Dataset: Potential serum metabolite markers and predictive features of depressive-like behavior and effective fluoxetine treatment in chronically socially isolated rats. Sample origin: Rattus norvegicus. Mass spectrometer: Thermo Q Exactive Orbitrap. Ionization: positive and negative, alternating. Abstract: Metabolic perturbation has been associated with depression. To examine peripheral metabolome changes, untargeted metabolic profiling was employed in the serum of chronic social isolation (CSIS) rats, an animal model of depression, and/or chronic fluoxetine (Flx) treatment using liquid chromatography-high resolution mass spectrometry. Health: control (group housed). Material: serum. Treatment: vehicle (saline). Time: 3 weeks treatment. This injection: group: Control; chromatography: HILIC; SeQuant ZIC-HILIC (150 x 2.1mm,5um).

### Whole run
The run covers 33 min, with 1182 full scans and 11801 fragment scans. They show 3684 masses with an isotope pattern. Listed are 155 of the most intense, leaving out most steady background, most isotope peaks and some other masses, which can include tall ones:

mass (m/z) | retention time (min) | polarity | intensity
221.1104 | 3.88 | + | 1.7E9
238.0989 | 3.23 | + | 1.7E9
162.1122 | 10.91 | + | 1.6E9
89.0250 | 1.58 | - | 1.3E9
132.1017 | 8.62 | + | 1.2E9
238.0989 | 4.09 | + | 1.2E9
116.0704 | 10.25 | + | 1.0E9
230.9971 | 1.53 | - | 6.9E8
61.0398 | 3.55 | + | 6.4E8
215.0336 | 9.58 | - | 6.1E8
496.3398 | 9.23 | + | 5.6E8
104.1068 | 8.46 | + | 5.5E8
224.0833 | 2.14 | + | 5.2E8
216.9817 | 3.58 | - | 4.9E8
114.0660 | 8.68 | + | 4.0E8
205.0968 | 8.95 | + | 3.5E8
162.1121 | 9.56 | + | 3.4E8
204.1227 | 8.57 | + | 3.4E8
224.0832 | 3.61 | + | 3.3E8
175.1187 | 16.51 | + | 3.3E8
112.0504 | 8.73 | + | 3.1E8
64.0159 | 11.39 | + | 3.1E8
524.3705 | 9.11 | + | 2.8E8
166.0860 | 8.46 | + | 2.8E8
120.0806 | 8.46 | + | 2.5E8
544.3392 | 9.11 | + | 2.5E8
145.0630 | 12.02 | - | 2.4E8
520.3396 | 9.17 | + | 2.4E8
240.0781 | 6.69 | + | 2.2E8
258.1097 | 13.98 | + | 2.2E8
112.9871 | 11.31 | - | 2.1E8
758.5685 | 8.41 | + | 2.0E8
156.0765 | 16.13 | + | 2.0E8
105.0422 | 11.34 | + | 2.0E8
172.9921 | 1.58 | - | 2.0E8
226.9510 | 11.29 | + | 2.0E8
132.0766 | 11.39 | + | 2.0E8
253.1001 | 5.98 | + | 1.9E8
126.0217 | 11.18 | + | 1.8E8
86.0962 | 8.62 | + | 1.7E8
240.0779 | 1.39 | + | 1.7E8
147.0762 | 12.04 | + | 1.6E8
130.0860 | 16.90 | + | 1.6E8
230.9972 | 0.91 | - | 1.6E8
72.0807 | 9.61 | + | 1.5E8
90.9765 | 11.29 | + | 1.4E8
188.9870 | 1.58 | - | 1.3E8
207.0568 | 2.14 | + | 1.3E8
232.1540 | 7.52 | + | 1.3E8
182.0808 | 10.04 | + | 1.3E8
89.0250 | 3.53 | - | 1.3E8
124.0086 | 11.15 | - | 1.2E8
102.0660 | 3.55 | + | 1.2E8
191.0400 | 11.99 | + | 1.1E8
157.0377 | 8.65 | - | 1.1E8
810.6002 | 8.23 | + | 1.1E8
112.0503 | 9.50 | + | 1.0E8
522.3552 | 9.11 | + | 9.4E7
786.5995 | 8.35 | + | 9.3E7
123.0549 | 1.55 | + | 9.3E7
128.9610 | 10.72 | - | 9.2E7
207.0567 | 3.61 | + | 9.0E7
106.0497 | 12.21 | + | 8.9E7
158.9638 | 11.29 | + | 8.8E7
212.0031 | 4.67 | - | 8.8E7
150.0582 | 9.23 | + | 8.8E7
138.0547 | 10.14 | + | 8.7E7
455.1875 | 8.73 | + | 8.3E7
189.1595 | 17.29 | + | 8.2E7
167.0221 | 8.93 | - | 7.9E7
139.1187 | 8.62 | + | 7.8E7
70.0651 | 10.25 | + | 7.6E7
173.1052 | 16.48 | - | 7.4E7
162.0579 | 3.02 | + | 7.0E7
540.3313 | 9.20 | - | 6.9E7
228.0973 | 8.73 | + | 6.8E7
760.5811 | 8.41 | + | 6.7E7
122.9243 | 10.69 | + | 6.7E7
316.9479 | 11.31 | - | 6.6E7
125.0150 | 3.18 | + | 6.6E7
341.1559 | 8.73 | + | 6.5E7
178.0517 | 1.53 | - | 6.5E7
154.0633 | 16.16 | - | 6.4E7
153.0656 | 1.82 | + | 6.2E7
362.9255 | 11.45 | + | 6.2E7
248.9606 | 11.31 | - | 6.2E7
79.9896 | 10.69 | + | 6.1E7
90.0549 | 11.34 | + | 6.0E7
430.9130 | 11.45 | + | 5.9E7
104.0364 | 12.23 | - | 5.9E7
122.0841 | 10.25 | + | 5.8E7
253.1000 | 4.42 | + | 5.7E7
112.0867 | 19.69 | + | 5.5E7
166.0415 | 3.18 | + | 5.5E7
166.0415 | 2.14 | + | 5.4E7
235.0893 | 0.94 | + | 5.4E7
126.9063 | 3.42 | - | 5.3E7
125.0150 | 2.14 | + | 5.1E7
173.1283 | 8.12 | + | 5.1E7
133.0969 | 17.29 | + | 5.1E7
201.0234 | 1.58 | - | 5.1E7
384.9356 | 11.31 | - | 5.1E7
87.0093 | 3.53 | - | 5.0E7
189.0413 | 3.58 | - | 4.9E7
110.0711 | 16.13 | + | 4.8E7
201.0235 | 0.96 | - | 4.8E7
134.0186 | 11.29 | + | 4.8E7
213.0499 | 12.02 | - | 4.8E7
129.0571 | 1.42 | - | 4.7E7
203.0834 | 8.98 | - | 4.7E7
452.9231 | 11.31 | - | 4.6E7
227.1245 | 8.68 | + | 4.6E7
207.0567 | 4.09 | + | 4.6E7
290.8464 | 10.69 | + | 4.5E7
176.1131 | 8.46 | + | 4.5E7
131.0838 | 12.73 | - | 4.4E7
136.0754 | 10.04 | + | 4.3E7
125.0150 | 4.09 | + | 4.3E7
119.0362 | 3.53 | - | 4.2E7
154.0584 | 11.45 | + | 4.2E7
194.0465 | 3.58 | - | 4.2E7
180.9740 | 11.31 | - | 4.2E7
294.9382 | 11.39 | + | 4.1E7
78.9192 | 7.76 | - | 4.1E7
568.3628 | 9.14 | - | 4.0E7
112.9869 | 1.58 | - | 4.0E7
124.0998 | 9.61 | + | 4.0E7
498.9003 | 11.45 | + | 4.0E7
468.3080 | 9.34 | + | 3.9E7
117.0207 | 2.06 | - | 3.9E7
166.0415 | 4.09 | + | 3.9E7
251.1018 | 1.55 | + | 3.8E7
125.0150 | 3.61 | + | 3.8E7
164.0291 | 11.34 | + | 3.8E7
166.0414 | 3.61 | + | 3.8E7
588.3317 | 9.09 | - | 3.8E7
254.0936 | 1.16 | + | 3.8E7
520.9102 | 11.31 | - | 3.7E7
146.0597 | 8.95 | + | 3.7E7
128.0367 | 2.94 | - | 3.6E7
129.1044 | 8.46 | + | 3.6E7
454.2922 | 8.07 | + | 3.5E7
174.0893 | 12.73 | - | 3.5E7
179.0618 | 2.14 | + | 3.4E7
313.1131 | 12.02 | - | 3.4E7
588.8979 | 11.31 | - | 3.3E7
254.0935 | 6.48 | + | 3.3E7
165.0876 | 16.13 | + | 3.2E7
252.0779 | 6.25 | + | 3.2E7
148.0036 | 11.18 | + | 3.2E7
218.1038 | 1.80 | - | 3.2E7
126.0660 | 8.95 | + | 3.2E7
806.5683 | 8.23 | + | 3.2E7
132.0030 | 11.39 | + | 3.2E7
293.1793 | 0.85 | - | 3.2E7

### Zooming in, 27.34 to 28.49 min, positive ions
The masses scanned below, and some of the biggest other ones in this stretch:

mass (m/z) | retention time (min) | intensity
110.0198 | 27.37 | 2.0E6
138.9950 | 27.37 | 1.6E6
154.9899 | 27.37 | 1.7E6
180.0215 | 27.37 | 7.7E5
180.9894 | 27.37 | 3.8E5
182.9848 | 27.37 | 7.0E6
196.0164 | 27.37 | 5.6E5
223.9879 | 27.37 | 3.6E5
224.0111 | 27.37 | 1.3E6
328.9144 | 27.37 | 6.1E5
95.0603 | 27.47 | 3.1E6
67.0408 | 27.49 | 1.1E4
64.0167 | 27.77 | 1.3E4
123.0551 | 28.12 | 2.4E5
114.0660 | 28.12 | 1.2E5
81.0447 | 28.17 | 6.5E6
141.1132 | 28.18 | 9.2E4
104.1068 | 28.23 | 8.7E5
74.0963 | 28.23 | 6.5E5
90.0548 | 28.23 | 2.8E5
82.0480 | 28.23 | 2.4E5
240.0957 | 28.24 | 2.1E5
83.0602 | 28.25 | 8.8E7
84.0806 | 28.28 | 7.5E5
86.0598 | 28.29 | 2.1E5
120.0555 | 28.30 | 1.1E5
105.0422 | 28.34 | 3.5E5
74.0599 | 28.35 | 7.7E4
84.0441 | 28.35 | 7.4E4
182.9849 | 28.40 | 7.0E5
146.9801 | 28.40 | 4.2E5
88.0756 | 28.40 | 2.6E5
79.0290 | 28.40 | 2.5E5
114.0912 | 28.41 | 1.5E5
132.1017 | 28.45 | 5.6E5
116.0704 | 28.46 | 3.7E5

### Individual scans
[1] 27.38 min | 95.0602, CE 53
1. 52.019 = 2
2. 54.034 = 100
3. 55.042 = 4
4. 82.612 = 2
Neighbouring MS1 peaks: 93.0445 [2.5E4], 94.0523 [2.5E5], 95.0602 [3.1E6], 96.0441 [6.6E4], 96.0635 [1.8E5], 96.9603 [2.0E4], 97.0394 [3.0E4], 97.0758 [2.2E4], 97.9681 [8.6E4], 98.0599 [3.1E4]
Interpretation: Ion formula C5H7N2+; adduct and structure open.
Assigned peaks:
  54.034 C3H4N+ (loss of C2H3N)

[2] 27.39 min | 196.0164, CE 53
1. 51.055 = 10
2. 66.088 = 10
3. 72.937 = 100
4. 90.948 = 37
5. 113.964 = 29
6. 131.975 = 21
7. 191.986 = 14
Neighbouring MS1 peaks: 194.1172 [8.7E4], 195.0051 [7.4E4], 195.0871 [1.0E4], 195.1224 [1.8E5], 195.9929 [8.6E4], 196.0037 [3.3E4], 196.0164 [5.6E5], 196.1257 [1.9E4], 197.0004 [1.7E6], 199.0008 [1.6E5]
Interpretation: Reads as inorganic or metal-containing ion.

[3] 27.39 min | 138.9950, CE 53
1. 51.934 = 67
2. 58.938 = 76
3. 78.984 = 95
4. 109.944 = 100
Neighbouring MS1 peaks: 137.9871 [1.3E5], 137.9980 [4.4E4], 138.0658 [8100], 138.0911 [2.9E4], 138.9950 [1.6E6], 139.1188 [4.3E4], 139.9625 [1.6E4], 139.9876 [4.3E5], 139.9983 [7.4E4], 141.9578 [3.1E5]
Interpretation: Reads as inorganic or metal-containing ion.

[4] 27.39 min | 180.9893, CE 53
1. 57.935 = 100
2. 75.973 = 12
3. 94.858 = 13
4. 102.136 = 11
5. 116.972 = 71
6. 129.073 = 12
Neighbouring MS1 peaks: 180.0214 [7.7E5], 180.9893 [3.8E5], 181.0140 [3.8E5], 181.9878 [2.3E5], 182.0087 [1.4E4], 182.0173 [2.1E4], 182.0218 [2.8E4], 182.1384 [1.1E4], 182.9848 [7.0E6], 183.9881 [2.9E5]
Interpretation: Reads as inorganic or metal-containing ion. The spectrum may be mixed.

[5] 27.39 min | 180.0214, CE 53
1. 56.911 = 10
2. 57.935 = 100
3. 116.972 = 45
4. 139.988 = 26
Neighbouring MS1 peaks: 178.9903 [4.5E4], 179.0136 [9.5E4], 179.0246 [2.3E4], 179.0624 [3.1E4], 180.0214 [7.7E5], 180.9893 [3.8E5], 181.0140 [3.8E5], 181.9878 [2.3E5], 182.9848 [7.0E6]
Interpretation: Reads as inorganic or metal-containing ion. This scan alone may not settle the call.

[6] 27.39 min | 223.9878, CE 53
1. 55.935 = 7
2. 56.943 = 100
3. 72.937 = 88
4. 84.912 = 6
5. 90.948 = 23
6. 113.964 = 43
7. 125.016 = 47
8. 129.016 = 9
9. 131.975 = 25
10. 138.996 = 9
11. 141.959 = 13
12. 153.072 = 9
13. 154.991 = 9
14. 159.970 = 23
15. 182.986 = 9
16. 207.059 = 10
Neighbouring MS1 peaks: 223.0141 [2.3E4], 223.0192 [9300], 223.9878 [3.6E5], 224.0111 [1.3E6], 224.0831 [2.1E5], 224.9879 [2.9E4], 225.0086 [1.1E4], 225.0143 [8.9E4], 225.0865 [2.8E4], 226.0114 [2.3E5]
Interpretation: Likely iron adduct ion: FeC7H8N2O3+. The spectrum may be mixed.

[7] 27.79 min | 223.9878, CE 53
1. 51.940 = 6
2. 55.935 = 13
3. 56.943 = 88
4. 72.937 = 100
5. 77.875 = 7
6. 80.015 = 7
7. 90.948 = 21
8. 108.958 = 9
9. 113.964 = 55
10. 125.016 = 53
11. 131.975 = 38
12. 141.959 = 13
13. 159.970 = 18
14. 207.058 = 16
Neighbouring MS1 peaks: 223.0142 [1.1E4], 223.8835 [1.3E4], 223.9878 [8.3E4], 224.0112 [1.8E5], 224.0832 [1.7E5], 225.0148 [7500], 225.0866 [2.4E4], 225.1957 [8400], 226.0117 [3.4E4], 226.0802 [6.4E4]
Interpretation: Likely iron adduct ion: FeC7H8N2O3+. The spectrum may be mixed.

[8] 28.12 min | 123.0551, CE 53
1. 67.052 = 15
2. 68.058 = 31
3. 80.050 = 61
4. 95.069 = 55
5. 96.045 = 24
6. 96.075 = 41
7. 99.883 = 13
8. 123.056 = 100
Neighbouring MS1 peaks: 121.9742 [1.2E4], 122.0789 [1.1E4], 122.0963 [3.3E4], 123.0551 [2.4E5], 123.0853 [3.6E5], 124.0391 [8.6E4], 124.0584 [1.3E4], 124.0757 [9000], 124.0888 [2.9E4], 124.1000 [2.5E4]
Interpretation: [M+H]+ of C6H6N2O: Nicotinamide, NC(=O)c1cccnc1. The spectrum may be mixed.

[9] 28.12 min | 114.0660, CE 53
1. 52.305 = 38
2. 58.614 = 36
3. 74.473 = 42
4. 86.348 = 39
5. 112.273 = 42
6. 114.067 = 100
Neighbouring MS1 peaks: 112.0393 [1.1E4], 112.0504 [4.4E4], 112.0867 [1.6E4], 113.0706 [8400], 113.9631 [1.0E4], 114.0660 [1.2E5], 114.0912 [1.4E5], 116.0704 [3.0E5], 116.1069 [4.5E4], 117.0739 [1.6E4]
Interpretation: Ion formula C4H8N3O+; adduct and structure open. This scan alone may not settle the call. The spectrum may be mixed.

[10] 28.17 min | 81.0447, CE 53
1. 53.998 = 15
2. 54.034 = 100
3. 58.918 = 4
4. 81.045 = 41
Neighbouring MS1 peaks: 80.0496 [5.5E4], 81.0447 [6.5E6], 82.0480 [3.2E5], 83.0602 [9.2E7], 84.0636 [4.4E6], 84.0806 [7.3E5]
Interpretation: Ion C4H5N2+, likely [M+H]+ of C4H4N2; structure open.
Assigned peaks:
  81.045 C4H5N2+ (precursor)
  54.034 C3H4N+ (loss of HCN)
Structure candidates for C4H4N2 [M+H]+, most likely first:
  0.37 Pyrimidine, c1cncnc1
  0.21 Pyrazine, c1cnccn1
  0.07 Pyridazine, c1ccnnc1
  0.35 other

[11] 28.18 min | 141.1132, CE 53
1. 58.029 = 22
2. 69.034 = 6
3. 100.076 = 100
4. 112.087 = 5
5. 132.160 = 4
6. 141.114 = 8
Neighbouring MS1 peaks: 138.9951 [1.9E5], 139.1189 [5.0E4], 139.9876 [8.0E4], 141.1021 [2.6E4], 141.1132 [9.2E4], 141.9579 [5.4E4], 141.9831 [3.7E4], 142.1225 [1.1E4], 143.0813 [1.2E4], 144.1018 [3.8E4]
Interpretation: Ion formula probably C6H13N4+. Some main peaks are unassigned, so the spectrum may be mixed.

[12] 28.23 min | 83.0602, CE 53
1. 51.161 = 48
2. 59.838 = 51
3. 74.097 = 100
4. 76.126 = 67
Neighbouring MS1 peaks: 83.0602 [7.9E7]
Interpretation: Ion formula C4H7N2+; adduct and structure open. This scan alone may not settle the call. Some main peaks are unassigned, so the spectrum may be mixed.

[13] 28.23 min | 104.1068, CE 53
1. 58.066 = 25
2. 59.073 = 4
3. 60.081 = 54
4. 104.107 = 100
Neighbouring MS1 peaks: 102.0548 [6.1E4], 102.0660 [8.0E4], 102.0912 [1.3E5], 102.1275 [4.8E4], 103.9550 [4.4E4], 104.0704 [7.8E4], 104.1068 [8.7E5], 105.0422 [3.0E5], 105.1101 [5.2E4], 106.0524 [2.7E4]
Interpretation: [M]+ of C5H14NO; best candidate, uncertain: Choline, C[N+](C)(C)CCO. Class: Organonitrogen compounds.
Assigned peaks:
  104.107 C5H14NO+ (precursor)
  60.081 C3H10N+ (loss of C2H4O)
  58.066 C3H8N+ (loss of C2H6O)
Structure candidates for C5H14NO [M]+, most likely first:
  0.67 Choline, C[N+](C)(C)CCO
  0.33 other

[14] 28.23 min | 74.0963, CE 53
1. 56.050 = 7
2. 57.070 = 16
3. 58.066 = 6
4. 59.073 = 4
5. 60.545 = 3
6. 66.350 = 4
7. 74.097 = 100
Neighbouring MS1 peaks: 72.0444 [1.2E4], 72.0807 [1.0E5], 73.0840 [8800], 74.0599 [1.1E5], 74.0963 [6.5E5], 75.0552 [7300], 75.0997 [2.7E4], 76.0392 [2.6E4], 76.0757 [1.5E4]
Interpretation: Ion formula C4H12N+; adduct and structure open. Class: Organonitrogen compounds.
Assigned peaks:
  74.097 C4H12N+ (precursor)
  58.066 C3H8N+ (loss of CH4)
  57.070 C4H9+ (loss of NH3)

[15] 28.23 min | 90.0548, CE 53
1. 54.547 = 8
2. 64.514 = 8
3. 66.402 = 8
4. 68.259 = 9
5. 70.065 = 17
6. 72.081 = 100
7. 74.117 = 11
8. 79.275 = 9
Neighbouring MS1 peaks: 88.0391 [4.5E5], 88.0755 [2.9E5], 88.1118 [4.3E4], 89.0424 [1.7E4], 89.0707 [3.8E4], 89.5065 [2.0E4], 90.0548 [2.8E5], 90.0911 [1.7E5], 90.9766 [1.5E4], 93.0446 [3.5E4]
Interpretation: Ion formula C3H8NO2+; adduct and structure open. Some main peaks are unassigned, so the spectrum may be mixed.

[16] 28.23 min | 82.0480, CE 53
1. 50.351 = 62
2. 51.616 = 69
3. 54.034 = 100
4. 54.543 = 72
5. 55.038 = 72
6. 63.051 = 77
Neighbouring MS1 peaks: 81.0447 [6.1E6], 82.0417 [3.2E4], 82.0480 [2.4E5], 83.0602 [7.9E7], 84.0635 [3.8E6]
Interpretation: Ion formula C4H5N2+; adduct and structure open. What was isolated is the M+1 isotope of that ion.

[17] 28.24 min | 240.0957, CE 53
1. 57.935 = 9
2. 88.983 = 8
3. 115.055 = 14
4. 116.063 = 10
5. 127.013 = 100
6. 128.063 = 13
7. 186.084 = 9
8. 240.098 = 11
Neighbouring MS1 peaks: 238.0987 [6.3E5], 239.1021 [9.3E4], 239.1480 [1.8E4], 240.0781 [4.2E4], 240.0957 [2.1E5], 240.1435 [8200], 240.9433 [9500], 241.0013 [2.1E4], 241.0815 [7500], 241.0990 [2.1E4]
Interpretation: Ion formula C13H17ClNO+; adduct and structure open. What was isolated is the M+2 isotope of that ion.

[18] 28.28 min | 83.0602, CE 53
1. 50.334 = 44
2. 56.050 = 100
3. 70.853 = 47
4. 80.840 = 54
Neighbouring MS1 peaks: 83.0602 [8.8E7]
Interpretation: Ion formula C4H7N2+; adduct and structure open. This scan alone may not settle the call. Some main peaks are unassigned, so the spectrum may be mixed.

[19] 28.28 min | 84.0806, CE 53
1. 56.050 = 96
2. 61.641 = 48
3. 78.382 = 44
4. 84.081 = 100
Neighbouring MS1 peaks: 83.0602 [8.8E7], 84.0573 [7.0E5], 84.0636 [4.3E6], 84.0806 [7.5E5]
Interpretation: Ion C5H10N+, likely [M+H]+ of C5H9N; structure open. This scan alone may not settle the call. The spectrum may be mixed.
Assigned peaks:
  84.081 C5H10N+ (precursor)
  56.050 C3H6N+ (loss of C2H4)
Structure candidates for C5H9N [M+H]+, most likely first:
  0.29 Pentanenitrile, CCCCC#N
  0.05 2-Methylbutyronitrile, CCC(C)C#N
  0.03 1-methyl-1-azaspiro[2.2]pentane, CN1CC12CC2
  0.63 other

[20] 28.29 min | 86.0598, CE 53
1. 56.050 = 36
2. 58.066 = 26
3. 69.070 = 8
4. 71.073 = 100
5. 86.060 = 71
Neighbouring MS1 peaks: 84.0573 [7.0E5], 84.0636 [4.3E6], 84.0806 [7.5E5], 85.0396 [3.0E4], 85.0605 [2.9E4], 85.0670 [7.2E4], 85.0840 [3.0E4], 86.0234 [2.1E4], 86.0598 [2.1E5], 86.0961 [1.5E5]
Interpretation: Ion C4H8NO+, likely [M+H]+ of C4H7NO; structure open.

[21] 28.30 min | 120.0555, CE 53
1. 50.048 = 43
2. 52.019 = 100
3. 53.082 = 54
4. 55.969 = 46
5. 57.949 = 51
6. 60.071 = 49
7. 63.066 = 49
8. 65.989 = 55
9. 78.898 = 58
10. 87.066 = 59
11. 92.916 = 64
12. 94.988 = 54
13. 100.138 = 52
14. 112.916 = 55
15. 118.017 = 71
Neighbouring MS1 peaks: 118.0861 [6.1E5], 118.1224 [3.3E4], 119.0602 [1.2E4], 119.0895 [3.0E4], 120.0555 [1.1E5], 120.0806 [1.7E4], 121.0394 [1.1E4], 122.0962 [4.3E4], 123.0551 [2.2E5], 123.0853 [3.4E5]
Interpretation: Ion formula probably C6H6N3+. Some main peaks are unassigned, so the spectrum may be mixed.

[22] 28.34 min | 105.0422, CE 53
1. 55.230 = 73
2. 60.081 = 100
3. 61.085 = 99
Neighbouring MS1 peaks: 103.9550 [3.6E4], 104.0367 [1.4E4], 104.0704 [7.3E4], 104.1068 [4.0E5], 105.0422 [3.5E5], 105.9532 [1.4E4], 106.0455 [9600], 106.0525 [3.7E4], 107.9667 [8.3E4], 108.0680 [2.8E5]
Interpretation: Ion formula C4H6N2Na+; adduct and structure open. This ion alone may not settle the call.

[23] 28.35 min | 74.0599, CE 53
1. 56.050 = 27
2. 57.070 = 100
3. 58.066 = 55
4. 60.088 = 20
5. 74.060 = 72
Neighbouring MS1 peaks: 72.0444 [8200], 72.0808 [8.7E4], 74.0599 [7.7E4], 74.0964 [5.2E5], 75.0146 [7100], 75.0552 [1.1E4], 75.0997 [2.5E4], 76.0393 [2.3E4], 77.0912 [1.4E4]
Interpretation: Ion formula C3H8NO+; adduct and structure open. The spectrum may be mixed.

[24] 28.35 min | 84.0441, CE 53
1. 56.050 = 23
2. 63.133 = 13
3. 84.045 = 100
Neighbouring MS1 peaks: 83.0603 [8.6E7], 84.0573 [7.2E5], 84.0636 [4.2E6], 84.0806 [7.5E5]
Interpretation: Ion formula C4H6NO+; adduct and structure open. This scan alone may not settle the call. The spectrum may be mixed.
Assigned peaks:
  84.045 C4H6NO+ (precursor)
  56.050 C3H6N+ (loss of CO)

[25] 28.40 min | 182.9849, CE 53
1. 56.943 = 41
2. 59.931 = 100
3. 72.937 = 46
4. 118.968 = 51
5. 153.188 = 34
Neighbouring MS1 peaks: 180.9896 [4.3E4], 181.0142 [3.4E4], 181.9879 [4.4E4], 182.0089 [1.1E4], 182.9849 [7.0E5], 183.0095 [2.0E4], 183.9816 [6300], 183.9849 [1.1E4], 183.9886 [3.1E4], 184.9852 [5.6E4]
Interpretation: Reads as inorganic or metal-containing ion.

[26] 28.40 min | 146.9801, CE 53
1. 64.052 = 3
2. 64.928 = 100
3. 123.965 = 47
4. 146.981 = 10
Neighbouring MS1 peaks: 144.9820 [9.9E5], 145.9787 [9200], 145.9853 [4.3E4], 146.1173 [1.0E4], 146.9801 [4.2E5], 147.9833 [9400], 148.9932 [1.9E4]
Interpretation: Reads as inorganic or metal-containing ion. This scan alone may not settle the call.

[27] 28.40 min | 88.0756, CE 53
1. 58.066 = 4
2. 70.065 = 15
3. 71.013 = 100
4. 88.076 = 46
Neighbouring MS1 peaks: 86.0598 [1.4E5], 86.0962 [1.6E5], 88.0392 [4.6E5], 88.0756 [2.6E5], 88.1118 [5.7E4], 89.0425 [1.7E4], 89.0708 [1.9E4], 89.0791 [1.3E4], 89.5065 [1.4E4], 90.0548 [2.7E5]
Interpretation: Ion C4H10NO+, likely [M+H]+ of C4H9NO; structure open. Some main peaks are unassigned, so the spectrum may be mixed. The spectrum may be mixed.

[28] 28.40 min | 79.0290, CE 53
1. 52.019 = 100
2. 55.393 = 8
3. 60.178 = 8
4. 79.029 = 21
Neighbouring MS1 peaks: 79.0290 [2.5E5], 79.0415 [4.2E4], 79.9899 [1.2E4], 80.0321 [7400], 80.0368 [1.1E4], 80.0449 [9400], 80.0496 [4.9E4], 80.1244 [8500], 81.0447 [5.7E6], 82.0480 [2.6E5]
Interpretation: Ion C4H3N2+, likely [M+H]+ of C4H2N2; structure open. This scan alone may not settle the call.
Assigned peaks:
  79.029 C4H3N2+ (precursor)
  52.019 C3H2N+ (loss of HCN)

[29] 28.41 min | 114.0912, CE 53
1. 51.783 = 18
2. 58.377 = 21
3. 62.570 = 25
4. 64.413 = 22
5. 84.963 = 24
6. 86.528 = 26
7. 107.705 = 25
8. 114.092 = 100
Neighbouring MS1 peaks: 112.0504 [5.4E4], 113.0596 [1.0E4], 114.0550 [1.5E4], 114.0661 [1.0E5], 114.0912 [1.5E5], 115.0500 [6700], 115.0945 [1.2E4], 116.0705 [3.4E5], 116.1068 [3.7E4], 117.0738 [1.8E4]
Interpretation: Ion formula C6H12NO+; adduct and structure open. This scan alone may not settle the call. Some main peaks are unassigned, so the spectrum may be mixed.

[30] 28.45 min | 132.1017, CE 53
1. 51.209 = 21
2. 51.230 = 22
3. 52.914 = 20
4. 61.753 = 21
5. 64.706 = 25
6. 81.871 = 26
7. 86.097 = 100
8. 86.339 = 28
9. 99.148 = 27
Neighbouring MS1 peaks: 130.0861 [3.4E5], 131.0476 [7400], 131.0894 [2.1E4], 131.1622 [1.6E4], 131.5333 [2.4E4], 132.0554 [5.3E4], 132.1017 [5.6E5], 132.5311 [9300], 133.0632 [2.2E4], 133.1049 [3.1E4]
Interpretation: Ion C6H14NO2+, likely [M+H]+ of C6H13NO2; structure open. Some main peaks are unassigned, so the spectrum may be mixed.

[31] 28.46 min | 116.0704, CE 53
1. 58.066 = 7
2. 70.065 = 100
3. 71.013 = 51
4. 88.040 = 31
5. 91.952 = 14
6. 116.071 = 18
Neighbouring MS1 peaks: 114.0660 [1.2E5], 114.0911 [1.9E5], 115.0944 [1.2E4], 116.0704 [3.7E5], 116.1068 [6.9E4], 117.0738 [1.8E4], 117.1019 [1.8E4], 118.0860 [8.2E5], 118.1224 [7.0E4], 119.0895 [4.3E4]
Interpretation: [M+H]+ of C5H9NO2; best candidate, uncertain: Proline, O=C(O)C1CCCN1. Class: Carboxylic acids and derivatives.
Assigned peaks:
  116.071 C5H10NO2+ (precursor)
  88.040 C3H6NO2+ (loss of C2H4)
  71.013 C3H3O2+ (loss of C2H7N)
  70.065 C4H8N+ (loss of CH2O2)
  58.066 C3H8N+ (loss of C2H2O2)
Structure candidates for C5H9NO2 [M+H]+, most likely first:
  0.59 Proline, O=C(O)C1CCCN1
  0.41 other

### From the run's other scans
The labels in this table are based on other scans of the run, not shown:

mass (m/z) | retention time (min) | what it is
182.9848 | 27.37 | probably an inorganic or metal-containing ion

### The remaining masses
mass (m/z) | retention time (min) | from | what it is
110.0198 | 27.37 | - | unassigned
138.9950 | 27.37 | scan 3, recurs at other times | probably an inorganic or metal-containing ion (perhaps background, or a peak's tail)
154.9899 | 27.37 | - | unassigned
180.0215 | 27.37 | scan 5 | probably an inorganic or metal-containing ion
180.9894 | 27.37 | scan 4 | probably an inorganic or metal-containing ion
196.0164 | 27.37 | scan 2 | probably an inorganic or metal-containing ion
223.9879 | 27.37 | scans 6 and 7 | probably an iron adduct ion
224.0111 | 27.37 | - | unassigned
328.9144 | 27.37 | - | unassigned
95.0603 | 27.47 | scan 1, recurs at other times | C5H7N2+ (perhaps background, or a peak's tail)
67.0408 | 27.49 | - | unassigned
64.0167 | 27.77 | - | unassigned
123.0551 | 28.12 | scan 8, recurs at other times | likely Nicotinamide, C6H6N2O [M+H]+ (the spectrum may be mixed) (perhaps background, or a peak's tail)
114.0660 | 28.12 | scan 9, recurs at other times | probably C4H8N3O+ (the spectrum may be mixed) (perhaps background, or a peak's tail)
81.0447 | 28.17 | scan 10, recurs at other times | probably C4H4N2 [M+H]+ (perhaps background, or a peak's tail)
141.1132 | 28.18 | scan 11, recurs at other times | tentatively C6H13N4+ (the spectrum may be mixed) (perhaps background, or a peak's tail)
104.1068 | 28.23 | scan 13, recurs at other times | tentatively Choline, C5H14NO [M]+ (perhaps background, or a peak's tail)
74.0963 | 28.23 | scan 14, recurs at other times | C4H12N+ (perhaps background, or a peak's tail)
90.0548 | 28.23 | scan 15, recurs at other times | probably C3H8NO2+ (the spectrum may be mixed) (perhaps background, or a peak's tail)
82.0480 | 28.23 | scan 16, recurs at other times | perhaps an isotope peak of C4H5N2+ (perhaps background, or a peak's tail)
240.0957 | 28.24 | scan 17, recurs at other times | perhaps an isotope peak of C13H17ClNO+ (perhaps background, or a peak's tail)
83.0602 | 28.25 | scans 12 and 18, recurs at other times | probably C4H7N2+ (the spectrum may be mixed) (perhaps background, or a peak's tail)
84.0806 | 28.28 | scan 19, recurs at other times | probably C5H9N [M+H]+ (the spectrum may be mixed) (perhaps background, or a peak's tail)
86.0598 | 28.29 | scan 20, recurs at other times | probably C4H7NO [M+H]+ (perhaps background, or a peak's tail)
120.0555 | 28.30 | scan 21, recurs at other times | tentatively C6H6N3+ (the spectrum may be mixed) (perhaps background, or a peak's tail)
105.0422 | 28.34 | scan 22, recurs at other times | probably C4H6N2Na+ (perhaps background, or a peak's tail)
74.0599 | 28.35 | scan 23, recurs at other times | probably C3H8NO+ (the spectrum may be mixed) (perhaps background, or a peak's tail)
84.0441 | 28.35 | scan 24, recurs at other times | probably C4H6NO+ (the spectrum may be mixed) (perhaps background, or a peak's tail)
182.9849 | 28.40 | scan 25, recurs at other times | probably an inorganic or metal-containing ion (perhaps background, or a peak's tail)
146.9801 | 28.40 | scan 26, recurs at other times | probably an inorganic or metal-containing ion (perhaps background, or a peak's tail)
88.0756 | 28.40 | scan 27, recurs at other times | probably C4H9NO [M+H]+ (the spectrum may be mixed) (perhaps background, or a peak's tail)
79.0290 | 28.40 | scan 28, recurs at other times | probably C4H2N2 [M+H]+ (perhaps background, or a peak's tail)
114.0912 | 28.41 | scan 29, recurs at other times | probably C6H12NO+ (the spectrum may be mixed) (perhaps background, or a peak's tail)
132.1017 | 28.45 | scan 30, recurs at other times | probably C6H13NO2 [M+H]+ (the spectrum may be mixed) (perhaps background, or a peak's tail)
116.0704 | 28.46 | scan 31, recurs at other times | tentatively Proline, C5H9NO2 [M+H]+ (perhaps background, or a peak's tail)